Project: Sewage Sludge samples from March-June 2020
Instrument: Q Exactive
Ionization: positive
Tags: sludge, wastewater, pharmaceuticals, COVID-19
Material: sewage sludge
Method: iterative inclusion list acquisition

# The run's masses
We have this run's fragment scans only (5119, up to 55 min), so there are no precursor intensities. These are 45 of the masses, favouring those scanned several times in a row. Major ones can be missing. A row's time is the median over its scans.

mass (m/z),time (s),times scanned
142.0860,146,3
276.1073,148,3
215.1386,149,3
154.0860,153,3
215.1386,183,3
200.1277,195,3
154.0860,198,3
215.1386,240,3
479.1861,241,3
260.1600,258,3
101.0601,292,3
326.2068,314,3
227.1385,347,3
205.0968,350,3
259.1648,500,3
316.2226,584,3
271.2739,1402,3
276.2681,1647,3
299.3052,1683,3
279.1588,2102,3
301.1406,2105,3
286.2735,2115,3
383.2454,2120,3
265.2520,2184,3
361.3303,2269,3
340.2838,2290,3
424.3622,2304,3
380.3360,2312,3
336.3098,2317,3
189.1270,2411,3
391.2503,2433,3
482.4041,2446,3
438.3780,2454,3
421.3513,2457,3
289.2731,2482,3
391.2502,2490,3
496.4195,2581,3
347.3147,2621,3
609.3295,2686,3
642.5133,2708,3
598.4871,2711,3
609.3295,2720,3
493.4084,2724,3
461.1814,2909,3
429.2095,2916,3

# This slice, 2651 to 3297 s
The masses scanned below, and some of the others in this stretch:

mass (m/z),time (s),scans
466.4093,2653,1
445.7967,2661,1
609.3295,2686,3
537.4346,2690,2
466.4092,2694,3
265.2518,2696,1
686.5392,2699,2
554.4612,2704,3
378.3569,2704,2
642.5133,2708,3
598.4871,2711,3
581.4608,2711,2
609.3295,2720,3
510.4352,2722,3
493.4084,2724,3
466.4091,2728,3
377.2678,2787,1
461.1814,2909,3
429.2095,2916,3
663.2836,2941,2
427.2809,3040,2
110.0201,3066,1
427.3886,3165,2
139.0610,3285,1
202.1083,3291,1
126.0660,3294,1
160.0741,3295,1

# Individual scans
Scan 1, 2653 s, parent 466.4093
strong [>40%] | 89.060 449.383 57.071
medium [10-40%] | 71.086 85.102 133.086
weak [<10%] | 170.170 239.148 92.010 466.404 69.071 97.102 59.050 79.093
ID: [M+NH4]+ of C25H52O6; a weak lead is CCCCCCCCCCCCCCCOCCOCCOCCOCCOCCO or something close to it.
Fragment ions: 57.071 C4H9+; 59.050 C3H7O+; 69.071 C5H9+; 71.086 C5H11+; 85.102 C6H13+; 97.102 C7H13+

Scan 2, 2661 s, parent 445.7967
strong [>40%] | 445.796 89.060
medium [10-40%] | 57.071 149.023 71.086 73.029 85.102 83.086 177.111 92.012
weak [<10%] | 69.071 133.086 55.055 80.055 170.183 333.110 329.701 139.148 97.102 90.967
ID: Low-mass fragments fit 149.023 C8H5O3+, 133.086 C6H13O3+, 97.102 C7H13+, 89.060 C4H9O2+, 85.102 C6H13+, 83.086 C6H11+. Often a marker: 149.023 (phthalate), 89.060 (polyethylene glycol unit); isomers are possible. No confident formula. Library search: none.

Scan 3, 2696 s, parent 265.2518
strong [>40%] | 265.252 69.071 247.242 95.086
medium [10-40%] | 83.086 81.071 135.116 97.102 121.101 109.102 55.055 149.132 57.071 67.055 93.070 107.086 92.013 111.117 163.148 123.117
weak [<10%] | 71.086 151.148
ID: Composition C18H33O+; not identified further.
Fragment ions: 55.055 C4H7+; 57.071 C4H9+; 67.055 C5H7+; 69.071 C5H9+; 71.086 C5H11+; 81.071 C6H9+; 83.086 C6H11+; 93.070 C7H9+; 95.086 C7H11+; 97.102 C7H13+; 107.086 C8H11+; 109.102 C8H13+; 111.117 C8H15+; 121.101 C9H13+; 123.117 C9H15+; 135.116 C10H15+; 149.132 C11H17+; 151.148 C11H19+; 163.148 C12H19+; 247.242 C18H31+ (loss of H2O); 265.252 precursor

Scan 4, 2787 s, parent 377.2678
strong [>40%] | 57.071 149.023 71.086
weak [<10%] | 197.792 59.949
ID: C23H37O4+; most likely C23H36O4 as [M+H]+. No structure assigned. Likely class: Benzene and substituted derivatives.
Fragment ions: 57.071 C4H9+; 71.086 C5H11+; 149.023 C8H5O3+
Candidates for C23H36O4 [M+H]+, with the chance of each: CC(C)CCCCCOC(=O)c1ccccc1C(=O)OCCCCC(C)C (in silico) (0.12); something else (0.88)

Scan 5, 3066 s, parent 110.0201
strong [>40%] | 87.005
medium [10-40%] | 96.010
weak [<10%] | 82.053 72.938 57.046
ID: Likely inorganic or metal-containing ion.

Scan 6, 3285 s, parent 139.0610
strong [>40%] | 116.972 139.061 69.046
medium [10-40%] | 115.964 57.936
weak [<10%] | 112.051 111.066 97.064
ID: Low-mass fragments fit 112.051 C4H6N3O+, 111.066 C4H7N4+. No confident formula. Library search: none.

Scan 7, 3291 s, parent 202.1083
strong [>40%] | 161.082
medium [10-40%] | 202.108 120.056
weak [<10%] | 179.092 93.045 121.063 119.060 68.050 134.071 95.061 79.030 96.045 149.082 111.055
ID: Composition C10H12N5+; not identified further.
Fragment ions: 93.045 C5H5N2+; 120.056 C6H6N3+ (loss of C4H6N2); 161.082 C8H9N4+ (loss of C2H3N); 202.108 precursor

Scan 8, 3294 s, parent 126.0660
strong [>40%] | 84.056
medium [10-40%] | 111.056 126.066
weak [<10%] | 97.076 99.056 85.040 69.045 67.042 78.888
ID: C5H8N3O+; most likely C5H7N3O as [M+H]+. No structure assigned.
Fragment ions: 69.045 C3H5N2+ (loss of C2H3NO); 84.056 C3H6N3+ (loss of C2H2O); 85.040 C3H5N2O+ (loss of C2H3N); 99.056 C4H7N2O+ (loss of HCN); 126.066 precursor

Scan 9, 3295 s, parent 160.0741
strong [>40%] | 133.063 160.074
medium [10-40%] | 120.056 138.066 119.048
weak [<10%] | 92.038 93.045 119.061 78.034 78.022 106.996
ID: Losses from the precursor: HCN to 133.063. Low-mass fragments fit 120.056 C6H6N3+, 119.061 C7H7N2+, 93.045 C5H5N2+, 78.034 C5H4N+. No confident formula. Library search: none.

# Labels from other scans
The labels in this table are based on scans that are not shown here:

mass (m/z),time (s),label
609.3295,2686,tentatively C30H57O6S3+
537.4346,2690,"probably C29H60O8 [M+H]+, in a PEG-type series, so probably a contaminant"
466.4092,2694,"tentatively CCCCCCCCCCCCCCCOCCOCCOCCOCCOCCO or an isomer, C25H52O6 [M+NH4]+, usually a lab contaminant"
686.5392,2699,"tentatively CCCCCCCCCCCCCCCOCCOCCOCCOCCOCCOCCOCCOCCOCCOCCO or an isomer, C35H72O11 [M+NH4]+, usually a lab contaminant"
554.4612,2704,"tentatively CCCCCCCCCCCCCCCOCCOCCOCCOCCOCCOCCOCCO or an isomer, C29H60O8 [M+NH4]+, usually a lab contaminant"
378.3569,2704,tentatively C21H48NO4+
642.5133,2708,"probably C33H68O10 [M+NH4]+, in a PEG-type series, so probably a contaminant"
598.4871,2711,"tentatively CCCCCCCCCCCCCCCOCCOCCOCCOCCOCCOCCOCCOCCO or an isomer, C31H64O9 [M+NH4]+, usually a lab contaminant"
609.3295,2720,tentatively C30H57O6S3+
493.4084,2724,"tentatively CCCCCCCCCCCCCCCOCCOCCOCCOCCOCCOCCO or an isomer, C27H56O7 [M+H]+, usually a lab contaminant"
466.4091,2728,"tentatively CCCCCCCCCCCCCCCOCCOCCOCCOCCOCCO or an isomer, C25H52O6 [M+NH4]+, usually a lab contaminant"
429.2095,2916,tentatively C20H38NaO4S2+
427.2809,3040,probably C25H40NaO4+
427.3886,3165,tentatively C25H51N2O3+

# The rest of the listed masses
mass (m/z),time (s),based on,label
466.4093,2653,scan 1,"tentatively CCCCCCCCCCCCCCCOCCOCCOCCOCCOCCO or an isomer, C25H52O6 [M+NH4]+, usually a lab contaminant"
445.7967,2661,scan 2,not assigned
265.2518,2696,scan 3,C18H33O+
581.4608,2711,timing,"probably [M+H]+ of the molecule that gives 598.4871 (tentatively CCCCCCCCCCCCCCCOCCOCCOCCOCCOCCOCCOCCOCCO or an isomer), usually a lab contaminant"
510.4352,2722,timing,"probably [M+NH4]+ of the molecule that gives 493.4084 (tentatively CCCCCCCCCCCCCCCOCCOCCOCCOCCOCCOCCO or an isomer), usually a lab contaminant"
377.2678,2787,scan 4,probably C23H36O4 [M+H]+
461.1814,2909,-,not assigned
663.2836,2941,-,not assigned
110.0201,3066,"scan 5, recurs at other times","probably an inorganic or metal-containing ion (perhaps background, or a peak's tail)"
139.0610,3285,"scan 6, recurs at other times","not assigned (perhaps background, or a peak's tail)"
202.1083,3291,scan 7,C10H12N5+
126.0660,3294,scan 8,probably C5H7N3O [M+H]+
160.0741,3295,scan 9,not assigned

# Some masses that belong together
- At 2711 s, 2 masses probably come from one molecule, tentatively CCCCCCCCCCCCCCCOCCOCCOCCOCCOCCOCCOCCOCCO or an isomer (C31H64O9), usually a lab contaminant: 598.4871 [M+NH4]+ and 581.4608 [M+H]+.
- At 2724 s, 2 masses probably come from one molecule, tentatively CCCCCCCCCCCCCCCOCCOCCOCCOCCOCCOCCO or an isomer (C27H56O7), usually a lab contaminant: 493.4084 [M+H]+ and 510.4352 [M+NH4]+.